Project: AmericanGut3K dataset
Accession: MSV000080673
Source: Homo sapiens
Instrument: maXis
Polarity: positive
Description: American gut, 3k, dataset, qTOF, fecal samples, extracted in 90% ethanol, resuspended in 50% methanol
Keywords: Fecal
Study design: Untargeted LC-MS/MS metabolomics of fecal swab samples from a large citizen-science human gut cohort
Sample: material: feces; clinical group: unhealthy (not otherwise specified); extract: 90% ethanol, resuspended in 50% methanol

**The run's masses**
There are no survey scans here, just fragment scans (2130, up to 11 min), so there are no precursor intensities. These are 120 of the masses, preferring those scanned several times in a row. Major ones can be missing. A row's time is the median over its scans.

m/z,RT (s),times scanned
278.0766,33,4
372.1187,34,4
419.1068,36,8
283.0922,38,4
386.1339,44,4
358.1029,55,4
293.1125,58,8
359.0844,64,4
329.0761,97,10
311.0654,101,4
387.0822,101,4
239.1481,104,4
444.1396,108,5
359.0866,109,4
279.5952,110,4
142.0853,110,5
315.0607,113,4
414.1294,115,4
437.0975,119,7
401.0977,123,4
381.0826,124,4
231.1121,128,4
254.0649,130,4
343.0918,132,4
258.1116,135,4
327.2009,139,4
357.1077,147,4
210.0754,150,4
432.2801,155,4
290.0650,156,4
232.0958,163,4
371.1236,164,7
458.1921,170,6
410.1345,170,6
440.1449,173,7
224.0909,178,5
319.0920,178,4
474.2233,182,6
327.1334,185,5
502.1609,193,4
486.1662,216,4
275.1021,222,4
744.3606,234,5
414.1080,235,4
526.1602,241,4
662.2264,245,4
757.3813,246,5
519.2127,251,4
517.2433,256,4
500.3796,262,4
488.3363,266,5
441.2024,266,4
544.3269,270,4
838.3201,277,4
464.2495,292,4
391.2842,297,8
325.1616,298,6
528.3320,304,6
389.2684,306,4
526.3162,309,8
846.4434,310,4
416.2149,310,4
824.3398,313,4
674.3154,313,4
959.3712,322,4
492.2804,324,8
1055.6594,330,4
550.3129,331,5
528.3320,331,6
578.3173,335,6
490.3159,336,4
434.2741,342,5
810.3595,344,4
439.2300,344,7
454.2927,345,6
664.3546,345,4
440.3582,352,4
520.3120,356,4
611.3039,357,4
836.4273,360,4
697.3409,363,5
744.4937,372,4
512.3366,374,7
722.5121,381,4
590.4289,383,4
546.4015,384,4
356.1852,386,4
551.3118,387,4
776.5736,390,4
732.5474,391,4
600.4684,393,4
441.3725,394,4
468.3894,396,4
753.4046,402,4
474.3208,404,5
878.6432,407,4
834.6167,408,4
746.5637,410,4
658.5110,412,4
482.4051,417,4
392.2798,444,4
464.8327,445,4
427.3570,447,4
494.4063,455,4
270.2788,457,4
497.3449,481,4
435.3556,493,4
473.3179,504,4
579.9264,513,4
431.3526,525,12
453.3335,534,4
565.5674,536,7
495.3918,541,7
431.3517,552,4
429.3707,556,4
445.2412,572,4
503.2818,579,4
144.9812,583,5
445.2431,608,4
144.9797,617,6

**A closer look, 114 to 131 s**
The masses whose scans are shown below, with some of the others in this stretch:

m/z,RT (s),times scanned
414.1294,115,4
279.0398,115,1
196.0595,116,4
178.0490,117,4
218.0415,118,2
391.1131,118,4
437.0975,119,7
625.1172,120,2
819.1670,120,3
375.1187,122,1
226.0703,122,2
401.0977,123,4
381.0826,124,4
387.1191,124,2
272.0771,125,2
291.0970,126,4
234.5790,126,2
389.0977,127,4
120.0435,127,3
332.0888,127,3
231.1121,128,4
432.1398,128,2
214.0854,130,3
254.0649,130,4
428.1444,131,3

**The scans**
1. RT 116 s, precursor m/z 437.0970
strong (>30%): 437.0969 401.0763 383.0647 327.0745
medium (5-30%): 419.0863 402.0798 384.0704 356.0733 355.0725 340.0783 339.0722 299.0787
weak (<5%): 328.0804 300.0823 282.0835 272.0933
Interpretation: Likely formula C22H16N2O8 ([M+H]+, ion C22H17N2O8+). (p = 0.93).
Peaks: 327.0745 = C20H11N2O3+; 339.0722 = C18H13NO6+•; 355.0725 = C21H11N2O4+; 401.0763 = C22H13N2O6+ (loss of 2 H2O); 419.0863 = C22H15N2O7+ (loss of H2O); 437.0969 = precursor

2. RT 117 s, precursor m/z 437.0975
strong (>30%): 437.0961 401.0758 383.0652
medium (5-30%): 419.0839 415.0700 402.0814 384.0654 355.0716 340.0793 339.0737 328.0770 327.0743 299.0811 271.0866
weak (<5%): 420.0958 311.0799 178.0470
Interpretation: Likely formula C22H16N2O8 ([M+H]+, ion C22H17N2O8+). (p = 0.94).
Peaks: 271.0866 = C18H11N2O+; 299.0811 = C19H11N2O2+; 311.0799 = C20H11N2O2+; 327.0743 = C20H11N2O3+; 355.0716 = C21H11N2O4+; 401.0758 = C22H13N2O6+ (loss of 2 H2O); 419.0839 = C22H15N2O7+ (loss of H2O); 437.0961 = precursor

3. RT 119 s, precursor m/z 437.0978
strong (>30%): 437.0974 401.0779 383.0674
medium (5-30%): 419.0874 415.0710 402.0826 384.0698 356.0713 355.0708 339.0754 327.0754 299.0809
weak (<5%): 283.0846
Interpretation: Likely formula C22H16N2O8 ([M+H]+, ion C22H17N2O8+). (p = 0.95).
Peaks: 283.0846 = C19H11N2O+; 299.0809 = C19H11N2O2+; 327.0754 = C20H11N2O3+; 339.0754 = C21H11N2O3+; 355.0708 = C21H11N2O4+; 401.0779 = C22H13N2O6+ (loss of 2 H2O); 419.0874 = C22H15N2O7+ (loss of H2O); 437.0974 = precursor

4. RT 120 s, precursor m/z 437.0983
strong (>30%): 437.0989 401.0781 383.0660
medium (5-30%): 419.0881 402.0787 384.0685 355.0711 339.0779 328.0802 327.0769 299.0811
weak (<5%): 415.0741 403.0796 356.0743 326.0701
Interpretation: Likely formula C22H16N2O8 ([M+H]+, ion C22H17N2O8+). (p = 0.95).
Peaks: 299.0811 = C19H11N2O2+; 327.0769 = C20H11N2O3+; 339.0779 = C21H11N2O3+; 355.0711 = C21H11N2O4+; 401.0781 = C22H13N2O6+ (loss of 2 H2O); 419.0881 = C22H15N2O7+ (loss of H2O); 437.0989 = precursor

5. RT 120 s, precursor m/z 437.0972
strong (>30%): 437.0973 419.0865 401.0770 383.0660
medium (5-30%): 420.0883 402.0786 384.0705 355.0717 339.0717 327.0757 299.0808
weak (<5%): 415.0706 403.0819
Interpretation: Likely formula C22H16N2O8 ([M+H]+, ion C22H17N2O8+). (p = 0.95).
Peaks: 299.0808 = C19H11N2O2+; 327.0757 = C20H11N2O3+; 355.0717 = C21H11N2O4+; 401.0770 = C22H13N2O6+ (loss of 2 H2O); 419.0865 = C22H15N2O7+ (loss of H2O); 437.0973 = precursor

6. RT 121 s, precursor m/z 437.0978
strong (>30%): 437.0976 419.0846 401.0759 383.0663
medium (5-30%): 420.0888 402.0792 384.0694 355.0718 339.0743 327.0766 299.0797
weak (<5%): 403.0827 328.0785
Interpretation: Likely formula C22H16N2O8 ([M+H]+, ion C22H17N2O8+). (p = 0.95).
Peaks: 299.0797 = C19H11N2O2+; 327.0766 = C20H11N2O3+; 339.0743 = C21H11N2O3+; 355.0718 = C21H11N2O4+; 401.0759 = C22H13N2O6+ (loss of 2 H2O); 419.0846 = C22H15N2O7+ (loss of H2O); 437.0976 = precursor

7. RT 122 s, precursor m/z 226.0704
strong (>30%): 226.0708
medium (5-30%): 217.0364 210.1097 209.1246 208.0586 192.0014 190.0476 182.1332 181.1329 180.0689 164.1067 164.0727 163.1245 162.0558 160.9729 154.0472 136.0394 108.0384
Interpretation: Likely formula C10H11NO5 ([M+H]+, ion C10H12NO5+).

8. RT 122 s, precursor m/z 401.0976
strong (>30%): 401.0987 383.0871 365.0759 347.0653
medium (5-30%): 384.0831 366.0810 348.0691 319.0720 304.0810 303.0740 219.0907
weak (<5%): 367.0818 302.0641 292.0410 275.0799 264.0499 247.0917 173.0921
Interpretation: Likely formula C19H16N2O8 ([M+H]+, ion C19H17N2O8+). (p = 0.87).
Peaks: 219.0907 = C15H11N2+; 264.0499 = C12H10NO6+; 275.0799 = C17H11N2O2+; 302.0641 = C15H12NO6+ (loss of C4H5NO2); 303.0740 = C18H11N2O3+; 304.0810 = C15H14NO6+ (loss of C4H3NO2); 319.0720 = C18H11N2O4+; 347.0653 = C19H11N2O5+ (loss of 3 H2O); 365.0759 = C19H13N2O6+ (loss of 2 H2O); 383.0871 = C19H15N2O7+ (loss of H2O); 401.0987 = precursor

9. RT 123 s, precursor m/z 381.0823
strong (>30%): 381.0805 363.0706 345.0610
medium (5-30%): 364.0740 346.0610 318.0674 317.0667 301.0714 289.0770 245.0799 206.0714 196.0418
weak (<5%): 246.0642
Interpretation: Losses from the precursor: H2O to 363.0706, 2 H2O to 345.0610, CH2O2 + H2O to 317.0667.

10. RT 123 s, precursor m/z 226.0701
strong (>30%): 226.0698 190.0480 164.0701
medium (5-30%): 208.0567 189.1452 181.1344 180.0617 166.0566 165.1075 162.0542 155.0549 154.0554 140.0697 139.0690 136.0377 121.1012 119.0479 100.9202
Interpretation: Tentative composition C10H12NO5+.

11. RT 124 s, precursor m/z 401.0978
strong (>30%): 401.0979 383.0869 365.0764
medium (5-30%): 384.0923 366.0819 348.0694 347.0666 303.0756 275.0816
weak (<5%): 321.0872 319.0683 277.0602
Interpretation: Likely formula C19H16N2O8 ([M+H]+, ion C19H17N2O8+). (p = 0.89).
Peaks: 275.0816 = C17H11N2O2+; 277.0602 = C16H9N2O3+; 303.0756 = C18H11N2O3+; 321.0872 = C18H13N2O4+ (loss of CH4O4); 347.0666 = C19H11N2O5+ (loss of 3 H2O); 365.0764 = C19H13N2O6+ (loss of 2 H2O); 383.0869 = C19H15N2O7+ (loss of H2O); 401.0979 = precursor

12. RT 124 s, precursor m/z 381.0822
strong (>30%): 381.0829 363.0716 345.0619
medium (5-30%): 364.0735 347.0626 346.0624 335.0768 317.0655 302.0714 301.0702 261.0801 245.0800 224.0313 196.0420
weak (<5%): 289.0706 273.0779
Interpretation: Losses from the precursor: H2O to 363.0716, 2 H2O to 345.0619, CH2O2 + H2O to 317.0655. Tentative formulas, best first: C15H17ClF3N2O4+, score 0.13.

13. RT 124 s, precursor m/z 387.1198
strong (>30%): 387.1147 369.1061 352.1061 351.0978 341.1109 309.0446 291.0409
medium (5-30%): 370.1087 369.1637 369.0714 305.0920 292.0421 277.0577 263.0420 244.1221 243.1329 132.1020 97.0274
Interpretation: Losses from the precursor: 2 H2O to 351.0978. Small ions: 132.1020 C6H14NO2+.

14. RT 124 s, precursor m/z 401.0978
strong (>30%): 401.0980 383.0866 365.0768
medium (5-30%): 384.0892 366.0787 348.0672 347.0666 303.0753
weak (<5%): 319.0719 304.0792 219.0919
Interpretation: Likely formula C19H16N2O8 ([M+H]+, ion C19H17N2O8+). (p = 0.89).
Peaks: 219.0919 = C15H11N2+; 303.0753 = C18H11N2O3+; 319.0719 = C18H11N2O4+; 347.0666 = C19H11N2O5+ (loss of 3 H2O); 365.0768 = C19H13N2O6+ (loss of 2 H2O); 383.0866 = C19H15N2O7+ (loss of H2O); 401.0980 = precursor

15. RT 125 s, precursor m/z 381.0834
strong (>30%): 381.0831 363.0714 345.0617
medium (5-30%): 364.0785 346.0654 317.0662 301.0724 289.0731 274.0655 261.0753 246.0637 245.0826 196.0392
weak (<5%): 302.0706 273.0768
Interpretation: Losses from the precursor: H2O to 363.0714, 2 H2O to 345.0617, CH2O2 + H2O to 317.0662.

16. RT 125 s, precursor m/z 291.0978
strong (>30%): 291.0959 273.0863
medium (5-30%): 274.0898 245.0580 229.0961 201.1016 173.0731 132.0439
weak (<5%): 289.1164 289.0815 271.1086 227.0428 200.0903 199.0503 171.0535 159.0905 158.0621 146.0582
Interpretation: Likely formula C14H14N2O5 ([M+H]+, ion C14H15N2O5+). (p = 0.80).
Peaks: 132.0439 = C8H6NO+; 159.0905 = C10H11N2+; 199.0503 = C11H7N2O2+ (loss of C3H8O3); 201.1016 = C12H13N2O+ (loss of C2H2O4); 229.0961 = C13H13N2O2+ (loss of CH2O3); 273.0863 = C14H13N2O4+ (loss of H2O); 291.0959 = precursor

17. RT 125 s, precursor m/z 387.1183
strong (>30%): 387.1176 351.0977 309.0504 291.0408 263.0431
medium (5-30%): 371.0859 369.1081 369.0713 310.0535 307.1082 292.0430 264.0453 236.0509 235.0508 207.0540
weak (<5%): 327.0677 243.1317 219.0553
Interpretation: Losses from the precursor: H2O to 369.1081, 2 H2O to 351.0977, C6H12O6 to 207.0540.

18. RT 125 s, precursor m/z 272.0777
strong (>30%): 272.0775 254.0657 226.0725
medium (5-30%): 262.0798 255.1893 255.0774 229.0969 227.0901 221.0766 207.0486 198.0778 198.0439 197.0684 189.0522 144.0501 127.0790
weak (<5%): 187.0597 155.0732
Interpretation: Likely formula C12H9N5O3 ([M+H]+, ion C12H10N5O3+). (p = 0.80).
Peaks: 197.0684 = C10H7N5+•; 198.0778 = C10H8N5+ (loss of C2H2O3); 226.0725 = C11H8N5O+ (loss of CH2O2); 254.0657 = C12H8N5O2+ (loss of H2O); 272.0775 = precursor

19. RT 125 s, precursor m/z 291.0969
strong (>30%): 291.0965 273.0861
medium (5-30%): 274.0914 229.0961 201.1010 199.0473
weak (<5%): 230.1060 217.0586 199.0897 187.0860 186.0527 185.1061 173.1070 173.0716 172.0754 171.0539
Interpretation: Likely formula C14H14N2O5 ([M+H]+, ion C14H15N2O5+). (p = 0.83).
Peaks: 171.0539 = C10H7N2O+; 172.0754 = C11H10NO+; 173.0716 = C10H9N2O+; 173.1070 = C11H13N2+; 185.1061 = C12H13N2+; 187.0860 = C11H11N2O+; 201.1010 = C12H13N2O+ (loss of C2H2O4); 229.0961 = C13H13N2O2+ (loss of CH2O3); 273.0861 = C14H13N2O4+ (loss of H2O); 291.0965 = precursor

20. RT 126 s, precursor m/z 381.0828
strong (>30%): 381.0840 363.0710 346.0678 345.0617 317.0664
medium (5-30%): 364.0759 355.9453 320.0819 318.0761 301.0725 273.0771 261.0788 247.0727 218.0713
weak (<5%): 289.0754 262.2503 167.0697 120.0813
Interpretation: Losses from the precursor: H2O to 363.0710, 2 H2O to 345.0617, CH2O2 + H2O to 317.0664. Tentative formulas, best first: C18H13N4O6+, score 0.48.

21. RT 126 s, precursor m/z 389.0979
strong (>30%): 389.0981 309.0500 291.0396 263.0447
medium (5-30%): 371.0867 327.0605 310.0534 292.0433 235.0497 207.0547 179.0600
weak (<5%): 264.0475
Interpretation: Likely formula C18H16N2O8 ([M+H]+, ion C18H17N2O8+). (p = 0.88).
Peaks: 179.0600 = C12H7N2+; 207.0547 = C13H7N2O+; 309.0500 = C16H9N2O5+; 327.0605 = C16H11N2O6+ (loss of C2H6O2); 371.0867 = C18H15N2O7+ (loss of H2O); 389.0981 = precursor

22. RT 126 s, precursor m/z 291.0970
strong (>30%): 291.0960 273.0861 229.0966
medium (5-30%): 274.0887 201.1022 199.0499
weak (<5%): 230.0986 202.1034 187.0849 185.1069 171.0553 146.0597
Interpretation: Likely formula C14H14N2O5 ([M+H]+, ion C14H15N2O5+). (p = 0.84).
Peaks: 146.0597 = C9H8NO+; 171.0553 = C10H7N2O+; 185.1069 = C12H13N2+; 199.0499 = C11H7N2O2+ (loss of C3H8O3); 201.1022 = C12H13N2O+ (loss of C2H2O4); 229.0966 = C13H13N2O2+ (loss of CH2O3); 273.0861 = C14H13N2O4+ (loss of H2O); 291.0960 = precursor

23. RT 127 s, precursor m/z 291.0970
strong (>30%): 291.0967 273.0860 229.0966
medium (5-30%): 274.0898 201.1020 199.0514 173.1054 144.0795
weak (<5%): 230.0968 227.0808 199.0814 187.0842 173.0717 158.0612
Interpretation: Likely formula C14H14N2O5 ([M+H]+, ion C14H15N2O5+). (p = 0.84).
Peaks: 144.0795 = C10H10N+; 173.0717 = C10H9N2O+; 201.1020 = C12H13N2O+ (loss of C2H2O4); 227.0808 = C13H11N2O2+ (loss of CH2O2 + H2O); 229.0966 = C13H13N2O2+ (loss of CH2O3); 273.0860 = C14H13N2O4+ (loss of H2O); 291.0967 = precursor

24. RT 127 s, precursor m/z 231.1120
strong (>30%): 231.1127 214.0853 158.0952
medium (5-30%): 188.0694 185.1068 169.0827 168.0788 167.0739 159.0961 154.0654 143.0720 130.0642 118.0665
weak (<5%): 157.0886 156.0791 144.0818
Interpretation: C13H14N2O2, [M+H]+: Tetrahydroharman-3-carboxylic acid or an isomer (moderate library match). CC1NC(C(=O)O)Cc2c1[nH]c1ccccc21.
Peaks: 130.0642 = C9H8N+; 143.0720 = C10H9N+•; 154.0654 = C11H8N+ (loss of C2H7NO2); 158.0952 = C11H12N+ (loss of C2H3NO2); 185.1068 = C12H13N2+ (loss of CH2O2); 188.0694 = C11H10NO2+ (loss of C2H5N); 214.0853 = C13H12NO2+ (loss of NH3); 231.1127 = precursor

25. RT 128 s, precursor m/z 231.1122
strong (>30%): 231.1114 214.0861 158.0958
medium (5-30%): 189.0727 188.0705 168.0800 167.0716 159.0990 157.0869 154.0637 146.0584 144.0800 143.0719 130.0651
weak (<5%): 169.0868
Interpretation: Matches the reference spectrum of Tetrahydroharman-3-carboxylic acid. Formula C13H14N2O2, ion [M+H]+, structure CC1NC(C(=O)O)Cc2c1[nH]c1ccccc21.
Peaks: 130.0651 = C9H8N+ indolylmethyl (quinolinium); 143.0719 = C10H9N+•; 144.0800 = C10H10N+ (loss of C3H5NO2); 158.0958 = C11H12N+ (loss of C2H3NO2); 168.0800 = C12H10N+ (loss of CH5NO2); 188.0705 = C11H10NO2+ (loss of C2H5N); 214.0861 = C13H12NO2+ (loss of NH3); 231.1114 = precursor

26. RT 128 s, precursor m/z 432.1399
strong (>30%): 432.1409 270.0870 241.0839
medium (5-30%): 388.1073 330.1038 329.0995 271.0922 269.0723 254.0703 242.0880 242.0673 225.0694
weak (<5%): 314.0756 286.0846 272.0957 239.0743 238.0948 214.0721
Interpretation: Tentative composition C20H22N3O8+. Another ion of the same compound would help confirm this. (p = 0.50).
Peaks: 214.0721 = C12H10N2O2+•; 238.0948 = C11H14N2O4+•; 242.0673 = C13H10N2O3+•; 270.0870 = C14H12N3O3+; 286.0846 = C19H12NO2+; 314.0756 = C15H12N3O5+; 432.1409 = precursor

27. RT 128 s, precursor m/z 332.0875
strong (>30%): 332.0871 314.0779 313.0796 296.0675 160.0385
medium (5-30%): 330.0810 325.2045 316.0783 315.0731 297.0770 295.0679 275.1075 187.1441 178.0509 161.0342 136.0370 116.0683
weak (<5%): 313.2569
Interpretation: Tentative composition C15H14N3O6+. (p = 0.54).
Peaks: 160.0385 = C9H6NO2+; 161.0342 = C8H5N2O2+; 296.0675 = C15H10N3O4+ (loss of 2 H2O); 314.0779 = C15H12N3O5+ (loss of H2O); 332.0871 = precursor

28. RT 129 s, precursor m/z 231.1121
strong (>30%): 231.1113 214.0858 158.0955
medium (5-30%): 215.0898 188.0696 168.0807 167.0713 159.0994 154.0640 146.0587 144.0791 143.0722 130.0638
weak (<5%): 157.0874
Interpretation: Putatively Tetrahydroharman-3-carboxylic acid (C13H14N2O2, [M+H]+): CC1NC(C(=O)O)Cc2c1[nH]c1ccccc21.
Peaks: 143.0722 = C10H9N+•; 146.0587 = C9H8NO+ (loss of C4H7NO); 154.0640 = C11H8N+ (loss of C2H7NO2); 158.0955 = C11H12N+ (loss of C2H3NO2); 168.0807 = C12H10N+ (loss of CH5NO2); 188.0696 = C11H10NO2+ (loss of C2H5N); 214.0858 = C13H12NO2+ (loss of NH3); 231.1113 = precursor

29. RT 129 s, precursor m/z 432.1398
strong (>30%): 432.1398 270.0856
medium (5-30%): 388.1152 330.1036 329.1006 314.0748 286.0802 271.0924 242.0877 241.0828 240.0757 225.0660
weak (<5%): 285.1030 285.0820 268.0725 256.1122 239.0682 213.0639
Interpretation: Losses from the precursor: C6H10O4 to 286.0802, C6H10O5 to 270.0856. Tentative formulas, best first: C20H22N3O8+, score 0.38; C21H26N3O3S2+, score 0.09.

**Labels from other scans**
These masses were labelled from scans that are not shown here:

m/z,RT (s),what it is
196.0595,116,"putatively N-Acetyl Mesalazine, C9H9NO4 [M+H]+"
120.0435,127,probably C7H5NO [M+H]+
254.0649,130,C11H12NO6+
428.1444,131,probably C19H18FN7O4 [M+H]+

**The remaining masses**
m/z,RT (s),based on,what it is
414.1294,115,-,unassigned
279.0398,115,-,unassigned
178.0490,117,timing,probably [M+H-H2O]+ of the molecule that gives 196.0595 (putatively N-Acetyl Mesalazine)
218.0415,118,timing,probably [M+Na]+ of the molecule that gives 196.0595 (putatively N-Acetyl Mesalazine)
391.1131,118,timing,probably [2M+H]+ of the molecule that gives 196.0595 (putatively N-Acetyl Mesalazine)
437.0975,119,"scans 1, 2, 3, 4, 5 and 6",probably C22H16N2O8 [M+H]+
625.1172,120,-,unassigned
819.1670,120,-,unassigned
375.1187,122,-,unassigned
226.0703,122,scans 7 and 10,probably C10H11NO5 [M+H]+
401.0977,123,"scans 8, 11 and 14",probably C19H16N2O8 [M+H]+
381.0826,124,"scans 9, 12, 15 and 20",unassigned
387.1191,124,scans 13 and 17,unassigned
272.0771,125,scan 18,probably C12H9N5O3 [M+H]+
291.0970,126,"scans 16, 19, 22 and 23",probably C14H14N2O5 [M+H]+
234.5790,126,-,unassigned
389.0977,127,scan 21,probably C18H16N2O8 [M+H]+
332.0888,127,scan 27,tentatively C15H14N3O6+
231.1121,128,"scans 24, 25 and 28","putatively Tetrahydroharman-3-carboxylic acid, C13H14N2O2 [M+H]+"
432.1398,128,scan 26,tentatively C20H22N3O8+
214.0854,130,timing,probably [M+H-NH3]+ of the molecule that gives 231.1121 (putatively Tetrahydroharman-3-carboxylic acid)

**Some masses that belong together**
- At 116 s, 4 masses probably come from one molecule, putatively N-Acetyl Mesalazine (C9H9NO4): 196.0595 [M+H]+, 218.0415 [M+Na]+, 178.0490 [M+H-H2O]+ and 391.1131 [2M+H]+.
- At 128 s, 2 masses probably come from one molecule, putatively Tetrahydroharman-3-carboxylic acid (C13H14N2O2): 231.1121 [M+H]+ and 214.0854 [M+H-NH3]+.